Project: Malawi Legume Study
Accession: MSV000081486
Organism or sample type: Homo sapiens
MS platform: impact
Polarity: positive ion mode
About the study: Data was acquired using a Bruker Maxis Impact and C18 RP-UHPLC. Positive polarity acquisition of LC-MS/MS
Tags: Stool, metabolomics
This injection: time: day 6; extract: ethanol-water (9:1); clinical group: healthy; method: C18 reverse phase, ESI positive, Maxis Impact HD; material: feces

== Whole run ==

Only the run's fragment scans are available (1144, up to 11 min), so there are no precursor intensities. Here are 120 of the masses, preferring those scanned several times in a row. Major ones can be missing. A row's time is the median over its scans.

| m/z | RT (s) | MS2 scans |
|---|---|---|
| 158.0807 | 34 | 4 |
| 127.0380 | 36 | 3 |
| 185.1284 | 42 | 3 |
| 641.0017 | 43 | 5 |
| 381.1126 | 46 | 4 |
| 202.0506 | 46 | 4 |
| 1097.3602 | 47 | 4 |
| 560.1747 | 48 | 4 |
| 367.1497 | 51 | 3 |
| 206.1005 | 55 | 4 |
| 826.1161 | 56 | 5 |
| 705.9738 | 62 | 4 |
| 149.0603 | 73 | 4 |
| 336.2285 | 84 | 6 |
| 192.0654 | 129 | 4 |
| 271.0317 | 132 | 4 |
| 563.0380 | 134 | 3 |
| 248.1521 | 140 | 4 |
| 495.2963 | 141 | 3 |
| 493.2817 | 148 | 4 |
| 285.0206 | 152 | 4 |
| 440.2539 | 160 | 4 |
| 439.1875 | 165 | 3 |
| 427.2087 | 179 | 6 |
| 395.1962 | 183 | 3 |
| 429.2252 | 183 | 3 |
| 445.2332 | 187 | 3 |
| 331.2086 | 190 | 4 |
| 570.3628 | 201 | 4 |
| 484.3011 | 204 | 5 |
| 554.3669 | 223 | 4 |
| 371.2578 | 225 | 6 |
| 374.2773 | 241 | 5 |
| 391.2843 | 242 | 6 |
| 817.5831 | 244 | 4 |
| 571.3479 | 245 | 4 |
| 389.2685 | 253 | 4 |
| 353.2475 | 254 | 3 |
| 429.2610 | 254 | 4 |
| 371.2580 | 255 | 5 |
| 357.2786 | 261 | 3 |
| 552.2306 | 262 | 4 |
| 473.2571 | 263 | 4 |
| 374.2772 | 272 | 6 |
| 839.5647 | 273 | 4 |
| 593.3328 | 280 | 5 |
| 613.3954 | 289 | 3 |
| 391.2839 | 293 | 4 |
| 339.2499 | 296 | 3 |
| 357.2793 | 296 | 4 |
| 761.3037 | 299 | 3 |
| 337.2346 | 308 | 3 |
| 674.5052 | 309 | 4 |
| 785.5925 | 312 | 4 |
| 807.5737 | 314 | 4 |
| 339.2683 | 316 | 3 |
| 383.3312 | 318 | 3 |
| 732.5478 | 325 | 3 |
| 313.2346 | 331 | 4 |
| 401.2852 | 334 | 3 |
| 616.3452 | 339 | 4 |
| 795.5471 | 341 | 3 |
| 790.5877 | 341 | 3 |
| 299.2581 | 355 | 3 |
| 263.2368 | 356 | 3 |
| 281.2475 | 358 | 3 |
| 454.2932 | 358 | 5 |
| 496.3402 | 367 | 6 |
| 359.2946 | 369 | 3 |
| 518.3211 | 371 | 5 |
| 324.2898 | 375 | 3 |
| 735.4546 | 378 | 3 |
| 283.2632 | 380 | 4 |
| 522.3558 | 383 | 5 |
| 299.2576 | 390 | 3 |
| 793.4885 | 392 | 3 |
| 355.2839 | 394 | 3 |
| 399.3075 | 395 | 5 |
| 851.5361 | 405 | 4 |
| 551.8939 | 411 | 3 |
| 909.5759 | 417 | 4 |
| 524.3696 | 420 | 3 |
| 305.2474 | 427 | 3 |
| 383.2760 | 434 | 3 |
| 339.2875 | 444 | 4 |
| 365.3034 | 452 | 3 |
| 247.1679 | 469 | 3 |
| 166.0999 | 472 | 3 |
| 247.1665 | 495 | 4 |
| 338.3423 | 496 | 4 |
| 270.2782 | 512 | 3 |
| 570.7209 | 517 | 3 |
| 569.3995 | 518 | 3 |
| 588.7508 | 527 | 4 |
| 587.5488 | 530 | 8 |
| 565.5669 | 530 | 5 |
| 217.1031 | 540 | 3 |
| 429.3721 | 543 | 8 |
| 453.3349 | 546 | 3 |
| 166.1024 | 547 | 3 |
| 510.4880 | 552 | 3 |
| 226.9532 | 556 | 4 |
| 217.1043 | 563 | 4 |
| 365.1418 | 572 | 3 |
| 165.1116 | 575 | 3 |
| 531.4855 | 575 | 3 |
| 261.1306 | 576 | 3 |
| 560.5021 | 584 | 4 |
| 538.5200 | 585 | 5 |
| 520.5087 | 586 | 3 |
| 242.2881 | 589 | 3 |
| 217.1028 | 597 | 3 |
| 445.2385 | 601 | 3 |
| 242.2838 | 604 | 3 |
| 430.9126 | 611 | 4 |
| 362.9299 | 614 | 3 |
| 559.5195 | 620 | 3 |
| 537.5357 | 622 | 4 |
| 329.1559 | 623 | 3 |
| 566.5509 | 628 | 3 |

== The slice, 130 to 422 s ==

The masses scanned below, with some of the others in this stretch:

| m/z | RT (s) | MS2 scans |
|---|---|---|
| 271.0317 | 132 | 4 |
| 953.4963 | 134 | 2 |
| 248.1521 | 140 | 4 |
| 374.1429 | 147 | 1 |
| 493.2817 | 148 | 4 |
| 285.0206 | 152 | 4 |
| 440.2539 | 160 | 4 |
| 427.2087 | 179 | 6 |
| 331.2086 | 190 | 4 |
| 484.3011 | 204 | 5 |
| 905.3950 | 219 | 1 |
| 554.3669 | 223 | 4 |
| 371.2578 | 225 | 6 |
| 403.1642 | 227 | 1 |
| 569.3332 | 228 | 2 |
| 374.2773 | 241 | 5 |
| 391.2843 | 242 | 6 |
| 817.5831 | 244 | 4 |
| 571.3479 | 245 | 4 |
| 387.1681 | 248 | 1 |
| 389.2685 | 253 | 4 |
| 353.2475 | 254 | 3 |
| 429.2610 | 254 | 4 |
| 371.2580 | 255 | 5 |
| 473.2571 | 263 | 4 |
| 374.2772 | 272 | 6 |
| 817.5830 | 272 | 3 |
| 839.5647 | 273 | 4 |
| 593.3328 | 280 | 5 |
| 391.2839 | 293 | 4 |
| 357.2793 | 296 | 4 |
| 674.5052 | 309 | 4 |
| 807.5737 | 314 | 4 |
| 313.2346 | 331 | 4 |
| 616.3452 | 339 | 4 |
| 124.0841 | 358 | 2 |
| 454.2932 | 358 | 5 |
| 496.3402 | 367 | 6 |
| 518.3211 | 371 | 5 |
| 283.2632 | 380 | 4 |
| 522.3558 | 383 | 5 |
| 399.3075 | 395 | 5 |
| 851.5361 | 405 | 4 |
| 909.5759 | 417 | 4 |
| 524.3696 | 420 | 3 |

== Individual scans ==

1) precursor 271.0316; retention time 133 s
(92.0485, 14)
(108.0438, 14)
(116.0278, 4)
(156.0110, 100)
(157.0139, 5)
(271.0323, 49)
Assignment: [M+H]+ of sulfamethizole (C9H10N4O2S2); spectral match. c1(NS(=O)(=O)c2ccc(N)cc2)nnc(C)s1. Class: Benzenoids > Benzene and substituted derivatives.
Peaks: 92.0485 C6H6N+ from *c1ccc(N)cc1 | 108.0438 C6H6NO+ | 116.0278 C3H6N3S+ | 156.0110 C6H6NO2S+ from *S(=O)(=O)c1ccc(N)cc1 | 271.0323 precursor

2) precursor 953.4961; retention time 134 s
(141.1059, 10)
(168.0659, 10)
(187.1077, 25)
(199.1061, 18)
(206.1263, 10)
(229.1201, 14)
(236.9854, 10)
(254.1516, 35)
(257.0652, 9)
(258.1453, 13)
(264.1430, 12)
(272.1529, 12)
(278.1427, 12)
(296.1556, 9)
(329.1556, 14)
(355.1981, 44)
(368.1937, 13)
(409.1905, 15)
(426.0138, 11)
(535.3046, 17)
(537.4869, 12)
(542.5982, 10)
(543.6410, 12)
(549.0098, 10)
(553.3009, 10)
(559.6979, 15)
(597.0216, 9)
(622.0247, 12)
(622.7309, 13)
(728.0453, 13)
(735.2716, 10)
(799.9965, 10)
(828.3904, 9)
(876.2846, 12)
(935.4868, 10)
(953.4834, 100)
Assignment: Neutral losses: H2O to 935.4868. Low-mass fragments fit 168.0659 C8H10NO3+. No confident formula. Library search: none.

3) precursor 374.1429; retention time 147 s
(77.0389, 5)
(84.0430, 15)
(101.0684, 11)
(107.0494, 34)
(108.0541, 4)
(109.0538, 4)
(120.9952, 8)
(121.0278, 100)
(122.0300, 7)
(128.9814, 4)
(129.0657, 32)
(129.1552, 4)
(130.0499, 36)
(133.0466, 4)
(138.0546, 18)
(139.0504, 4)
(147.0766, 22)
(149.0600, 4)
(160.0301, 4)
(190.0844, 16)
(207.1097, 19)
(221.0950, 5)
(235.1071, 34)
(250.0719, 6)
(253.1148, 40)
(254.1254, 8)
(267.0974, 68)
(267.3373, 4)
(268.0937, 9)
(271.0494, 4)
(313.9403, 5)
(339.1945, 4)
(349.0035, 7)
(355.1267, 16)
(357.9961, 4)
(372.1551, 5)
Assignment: Low-mass fragments fit 147.0766 C5H11N2O3+, 138.0546 C7H8NO2+, 130.0499 C5H8NO3+, 129.0657 C5H9N2O2+, 107.0494 C7H7O+, 77.0389 C6H5+. No confident formula. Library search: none.

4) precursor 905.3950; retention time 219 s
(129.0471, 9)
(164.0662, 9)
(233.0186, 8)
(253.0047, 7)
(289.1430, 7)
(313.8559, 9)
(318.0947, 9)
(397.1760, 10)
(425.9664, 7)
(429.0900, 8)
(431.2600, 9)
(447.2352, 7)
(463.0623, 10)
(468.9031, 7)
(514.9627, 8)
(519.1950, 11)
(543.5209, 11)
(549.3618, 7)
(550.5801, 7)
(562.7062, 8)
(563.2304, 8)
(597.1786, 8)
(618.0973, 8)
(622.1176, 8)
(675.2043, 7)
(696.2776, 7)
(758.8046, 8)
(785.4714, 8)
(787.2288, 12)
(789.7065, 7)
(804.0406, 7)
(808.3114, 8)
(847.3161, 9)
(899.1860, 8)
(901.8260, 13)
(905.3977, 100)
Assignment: Best ion formula, uncertain: C49H54N8NaO8+. (p = 0.31).
Peaks: 431.2600 C16H36N6NaO6+ | 675.2043 C33H30N7NaO8+• | 847.3161 C45H44N8NaO8+ (C4H10 lost) | 905.3977 precursor

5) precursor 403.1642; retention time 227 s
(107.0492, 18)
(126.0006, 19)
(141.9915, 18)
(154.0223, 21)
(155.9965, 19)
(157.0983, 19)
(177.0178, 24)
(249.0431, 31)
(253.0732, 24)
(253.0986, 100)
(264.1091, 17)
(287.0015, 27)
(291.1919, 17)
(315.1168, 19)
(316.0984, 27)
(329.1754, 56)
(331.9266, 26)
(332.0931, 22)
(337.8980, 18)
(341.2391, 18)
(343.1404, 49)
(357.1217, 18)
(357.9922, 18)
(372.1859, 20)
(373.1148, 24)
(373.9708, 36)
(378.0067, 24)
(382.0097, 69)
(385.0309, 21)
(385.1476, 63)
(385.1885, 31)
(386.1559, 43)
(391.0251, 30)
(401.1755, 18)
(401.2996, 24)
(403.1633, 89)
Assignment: Neutral losses: C2H6O to 357.1217. Low-mass fragments fit 107.0492 C7H7O+. No confident formula. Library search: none.

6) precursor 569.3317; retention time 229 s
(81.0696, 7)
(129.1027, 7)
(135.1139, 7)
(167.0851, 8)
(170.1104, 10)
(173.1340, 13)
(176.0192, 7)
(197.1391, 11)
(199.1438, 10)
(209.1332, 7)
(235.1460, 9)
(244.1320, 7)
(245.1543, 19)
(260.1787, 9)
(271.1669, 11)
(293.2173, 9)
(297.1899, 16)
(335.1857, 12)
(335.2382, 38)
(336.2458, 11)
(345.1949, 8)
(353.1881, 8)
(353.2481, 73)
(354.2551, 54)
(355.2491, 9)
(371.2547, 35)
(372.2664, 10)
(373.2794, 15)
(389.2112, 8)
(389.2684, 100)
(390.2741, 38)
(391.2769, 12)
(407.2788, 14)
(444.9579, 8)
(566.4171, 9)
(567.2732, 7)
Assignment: The ion is C30H49O10+.

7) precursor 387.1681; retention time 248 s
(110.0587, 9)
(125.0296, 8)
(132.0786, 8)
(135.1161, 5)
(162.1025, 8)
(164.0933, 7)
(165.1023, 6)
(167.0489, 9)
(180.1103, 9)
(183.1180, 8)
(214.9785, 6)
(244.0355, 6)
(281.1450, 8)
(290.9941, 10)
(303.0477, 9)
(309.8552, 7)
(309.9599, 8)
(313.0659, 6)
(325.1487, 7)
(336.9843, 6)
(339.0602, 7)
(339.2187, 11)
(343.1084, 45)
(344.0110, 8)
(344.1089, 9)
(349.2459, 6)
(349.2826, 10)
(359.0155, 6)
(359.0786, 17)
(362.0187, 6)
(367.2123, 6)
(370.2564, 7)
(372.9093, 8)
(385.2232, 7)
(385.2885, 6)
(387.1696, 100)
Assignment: Low-mass fragments fit 165.1023 C9H13N2O+, 164.0933 C7H10N5+, 162.1025 C9H12N3+. No confident formula. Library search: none.

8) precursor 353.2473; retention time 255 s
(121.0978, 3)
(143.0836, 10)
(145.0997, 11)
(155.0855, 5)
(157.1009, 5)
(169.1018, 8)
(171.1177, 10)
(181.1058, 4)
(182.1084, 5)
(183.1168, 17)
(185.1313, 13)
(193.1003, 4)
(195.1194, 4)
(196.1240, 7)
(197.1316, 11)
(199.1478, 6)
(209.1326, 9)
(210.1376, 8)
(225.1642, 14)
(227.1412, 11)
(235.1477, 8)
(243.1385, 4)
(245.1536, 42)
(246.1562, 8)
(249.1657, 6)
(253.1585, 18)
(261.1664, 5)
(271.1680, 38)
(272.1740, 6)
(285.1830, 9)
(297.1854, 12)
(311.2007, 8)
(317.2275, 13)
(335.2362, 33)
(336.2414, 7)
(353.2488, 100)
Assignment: The ion is C24H33O2+. (p = 1.00). Likely class: Steroids and steroid derivatives. Possibly formed in the source.
Peaks: 155.0855 C12H11+ | 157.1009 C12H13+ | 169.1018 C13H13+ | 171.1177 C13H15+ | 182.1084 C14H14+• | 183.1168 C14H15+ | 193.1003 C15H13+ | 196.1240 C15H16+• | 197.1316 C15H17+ | 199.1478 C15H19+ | 209.1326 C16H17+ | 225.1642 C17H21+ | 235.1477 C18H19+ | 243.1385 C16H19O2+ | 245.1536 C16H21O2+ | 253.1585 C18H21O+ | 297.1854 C20H25O2+ (C4H8 lost) | 311.2007 C21H27O2+ (C3H6 lost) | 317.2275 C24H29+ (2 H2O lost) | 335.2362 C24H31O+ (H2O lost) | 353.2488 precursor

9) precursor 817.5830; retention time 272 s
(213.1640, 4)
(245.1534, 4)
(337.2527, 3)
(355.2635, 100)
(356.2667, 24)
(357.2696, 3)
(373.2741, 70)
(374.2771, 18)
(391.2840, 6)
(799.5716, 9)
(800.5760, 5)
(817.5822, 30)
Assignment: The ion is C48H81O10+. (p = 1.00). Likely class: Steroids and steroid derivatives.
Peaks: 213.1640 C16H21+ | 355.2635 C24H35O2+ | 373.2741 C24H37O3+ | 391.2840 C24H39O4+ | 799.5716 C48H79O9+ (H2O lost) | 817.5822 precursor

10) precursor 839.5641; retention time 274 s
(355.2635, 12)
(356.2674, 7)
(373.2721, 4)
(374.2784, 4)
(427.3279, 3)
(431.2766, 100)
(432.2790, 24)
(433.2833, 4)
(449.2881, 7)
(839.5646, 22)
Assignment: The ion is C48H80NaO10+. (p = 1.00). Likely class: Steroids and steroid derivatives.
Peaks: 355.2635 C24H35O2+ | 373.2721 C22H38NaO3+ | 431.2766 C24H40NaO5+ | 449.2881 C24H42NaO6+ | 839.5646 precursor

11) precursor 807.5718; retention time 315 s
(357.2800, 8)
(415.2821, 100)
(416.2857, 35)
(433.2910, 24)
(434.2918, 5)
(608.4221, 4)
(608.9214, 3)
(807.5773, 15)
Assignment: The ion is C48H80NaO8+. (p = 1.00). Likely class: Steroids and steroid derivatives.
Peaks: 357.2800 C24H37O2+ | 415.2821 C24H40NaO4+ | 807.5773 precursor

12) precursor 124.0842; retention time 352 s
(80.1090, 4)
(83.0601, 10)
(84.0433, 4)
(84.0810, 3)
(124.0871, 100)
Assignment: The ion is C6H10N3+. (p = 0.91).
Peaks: 83.0601 C4H7N2+ (C2H3N lost) | 84.0810 C5H10N+ (CN2 lost) | 124.0871 precursor

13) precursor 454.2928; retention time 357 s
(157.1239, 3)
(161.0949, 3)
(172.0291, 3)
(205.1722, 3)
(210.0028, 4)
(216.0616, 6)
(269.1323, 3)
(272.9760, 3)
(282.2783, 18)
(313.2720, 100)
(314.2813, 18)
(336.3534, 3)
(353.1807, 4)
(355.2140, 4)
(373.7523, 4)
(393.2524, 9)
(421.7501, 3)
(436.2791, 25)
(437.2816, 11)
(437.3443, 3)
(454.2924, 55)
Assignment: lysophosphatidylethanolamine; LPE 16:0; C21H44NO7P; [M+H]+.
Peaks: 282.2783 C18H36NO+ | 454.2924 precursor

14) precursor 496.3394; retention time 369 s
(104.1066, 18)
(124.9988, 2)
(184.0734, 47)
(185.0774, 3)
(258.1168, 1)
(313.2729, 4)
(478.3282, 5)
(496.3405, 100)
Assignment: lysophosphatidylcholine; LPC 16:0; C24H50NO7P; [M+H]+.
Peaks: 104.1066 C5H14NO+ | 184.0734 C5H15NO4P+ | 478.3282 C24H49NO6P+ (H2O lost) | 496.3405 precursor

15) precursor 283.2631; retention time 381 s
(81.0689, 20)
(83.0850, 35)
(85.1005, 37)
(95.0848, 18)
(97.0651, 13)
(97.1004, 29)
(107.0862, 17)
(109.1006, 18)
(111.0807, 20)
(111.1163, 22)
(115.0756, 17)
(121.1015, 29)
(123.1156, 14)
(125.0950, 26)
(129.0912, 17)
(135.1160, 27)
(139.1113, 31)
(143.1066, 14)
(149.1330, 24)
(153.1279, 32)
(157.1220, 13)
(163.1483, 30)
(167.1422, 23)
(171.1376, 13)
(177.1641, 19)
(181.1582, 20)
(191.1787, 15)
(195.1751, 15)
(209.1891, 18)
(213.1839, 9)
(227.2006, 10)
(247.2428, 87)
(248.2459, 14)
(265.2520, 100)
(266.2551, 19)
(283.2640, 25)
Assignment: The ion is C18H35O2+. (p = 1.00).
Peaks: 81.0689 C6H9+ | 83.0850 C6H11+ | 85.1005 C6H13+ | 95.0848 C7H11+ | 97.0651 C6H9O+ | 97.1004 C7H13+ | 107.0862 C8H11+ | 109.1006 C8H13+ | 111.0807 C7H11O+ | 111.1163 C8H15+ | 115.0756 C6H11O2+ | 121.1015 C9H13+ | 129.0912 C7H13O2+ | 135.1160 C10H15+ | 139.1113 C9H15O+ | 143.1066 C8H15O2+ | 149.1330 C11H17+ | 153.1279 C10H17O+ | 157.1220 C9H17O2+ | 167.1422 C11H19O+ | 171.1376 C10H19O2+ | 181.1582 C12H21O+ | 195.1751 C13H23O+ (C5H12O lost) | 209.1891 C14H25O+ (C4H10O lost) | 227.2006 C14H27O2+ (C4H8 lost) | 247.2428 C18H31+ (2 H2O lost) | 265.2520 C18H33O+ (H2O lost) | 283.2640 precursor

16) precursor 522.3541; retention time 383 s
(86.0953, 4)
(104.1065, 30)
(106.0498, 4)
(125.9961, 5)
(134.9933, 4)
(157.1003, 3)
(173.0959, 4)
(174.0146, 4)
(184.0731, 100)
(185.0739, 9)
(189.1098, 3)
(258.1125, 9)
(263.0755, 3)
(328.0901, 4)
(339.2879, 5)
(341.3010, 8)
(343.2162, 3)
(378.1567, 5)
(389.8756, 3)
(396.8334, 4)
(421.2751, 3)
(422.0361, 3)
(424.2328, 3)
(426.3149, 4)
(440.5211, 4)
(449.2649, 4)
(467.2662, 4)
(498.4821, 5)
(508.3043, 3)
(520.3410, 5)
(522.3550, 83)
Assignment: lysophosphatidylcholine; LPC 18:1; C26H52NO7P; [M+H]+. The chain is known only by its carbons and double bonds.
Peaks: 104.1065 C5H14NO+ | 125.9961 CH5NO4P+ | 184.0731 C5H15NO4P+ | 522.3550 precursor

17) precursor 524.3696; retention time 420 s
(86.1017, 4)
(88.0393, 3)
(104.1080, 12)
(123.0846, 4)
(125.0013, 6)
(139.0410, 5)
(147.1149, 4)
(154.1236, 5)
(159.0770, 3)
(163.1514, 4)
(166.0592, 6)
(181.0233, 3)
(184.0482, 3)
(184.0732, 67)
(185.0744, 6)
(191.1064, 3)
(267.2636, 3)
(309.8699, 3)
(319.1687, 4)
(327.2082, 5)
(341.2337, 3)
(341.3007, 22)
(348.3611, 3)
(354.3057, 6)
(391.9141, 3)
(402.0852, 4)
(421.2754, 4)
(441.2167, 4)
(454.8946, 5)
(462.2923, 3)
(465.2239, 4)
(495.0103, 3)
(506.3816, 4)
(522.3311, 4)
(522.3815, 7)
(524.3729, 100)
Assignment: Level 3: LPC 18:0 | C26H54NO7P | [M+H]+.
Peaks: 88.0393 C3H6NO2+ | 104.1080 C5H14NO+ | 154.1236 C9H16NO+ | 184.0732 C5H15NO4P+ | 191.1064 C12H15O2+ | 524.3729 precursor

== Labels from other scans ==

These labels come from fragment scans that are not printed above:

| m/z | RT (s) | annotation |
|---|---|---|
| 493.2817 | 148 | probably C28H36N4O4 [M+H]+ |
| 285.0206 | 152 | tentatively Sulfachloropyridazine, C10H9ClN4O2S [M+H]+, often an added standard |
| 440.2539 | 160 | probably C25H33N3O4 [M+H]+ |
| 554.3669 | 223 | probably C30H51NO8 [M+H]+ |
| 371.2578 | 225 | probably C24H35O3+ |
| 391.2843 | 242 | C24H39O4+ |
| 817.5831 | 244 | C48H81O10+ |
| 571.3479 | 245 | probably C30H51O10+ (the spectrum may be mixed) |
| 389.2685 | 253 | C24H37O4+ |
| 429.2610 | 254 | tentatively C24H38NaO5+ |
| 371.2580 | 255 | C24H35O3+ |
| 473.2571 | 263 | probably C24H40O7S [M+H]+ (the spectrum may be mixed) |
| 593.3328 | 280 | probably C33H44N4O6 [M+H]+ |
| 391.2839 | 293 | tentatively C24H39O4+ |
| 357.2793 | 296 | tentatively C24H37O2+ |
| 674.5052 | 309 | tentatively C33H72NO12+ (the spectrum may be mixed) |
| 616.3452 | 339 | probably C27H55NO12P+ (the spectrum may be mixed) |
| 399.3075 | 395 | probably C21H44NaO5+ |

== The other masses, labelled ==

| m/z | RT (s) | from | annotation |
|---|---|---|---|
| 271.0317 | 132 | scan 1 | putatively sulfamethizole, C9H10N4O2S2 [M+H]+, often an added standard |
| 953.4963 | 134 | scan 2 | no label |
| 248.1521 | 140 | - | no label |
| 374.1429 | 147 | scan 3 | no label |
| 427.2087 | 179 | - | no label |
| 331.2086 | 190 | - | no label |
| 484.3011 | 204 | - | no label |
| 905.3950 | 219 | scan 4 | tentatively C49H54N8NaO8+ |
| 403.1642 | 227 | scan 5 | no label |
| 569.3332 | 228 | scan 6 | probably C30H49O10+ |
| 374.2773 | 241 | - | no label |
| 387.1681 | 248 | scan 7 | no label |
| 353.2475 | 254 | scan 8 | C24H33O2+ |
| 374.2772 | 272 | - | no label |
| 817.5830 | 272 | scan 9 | C48H81O10+ |
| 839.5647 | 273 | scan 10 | C48H80NaO10+ |
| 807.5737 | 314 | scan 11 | C48H80NaO8+ |
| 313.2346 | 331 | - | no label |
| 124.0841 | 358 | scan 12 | C6H10N3+ |
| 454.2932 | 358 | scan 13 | LPE 16:0, C21H44NO7P [M+H]+ |
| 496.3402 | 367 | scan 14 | LPC 16:0, C24H50NO7P [M+H]+ |
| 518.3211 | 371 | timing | probably [M+Na]+ of the molecule that gives 496.3402 (LPC 16:0) |
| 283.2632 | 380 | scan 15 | C18H35O2+ |
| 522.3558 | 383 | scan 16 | LPC 18:1, C26H52NO7P [M+H]+ |
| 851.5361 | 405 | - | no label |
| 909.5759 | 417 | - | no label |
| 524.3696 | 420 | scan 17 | LPC 18:0, C26H54NO7P [M+H]+ |

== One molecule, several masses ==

- At 367 s, 2 masses probably come from one molecule, LPC 16:0 (C24H50NO7P): 496.3402 [M+H]+ and 518.3211 [M+Na]+.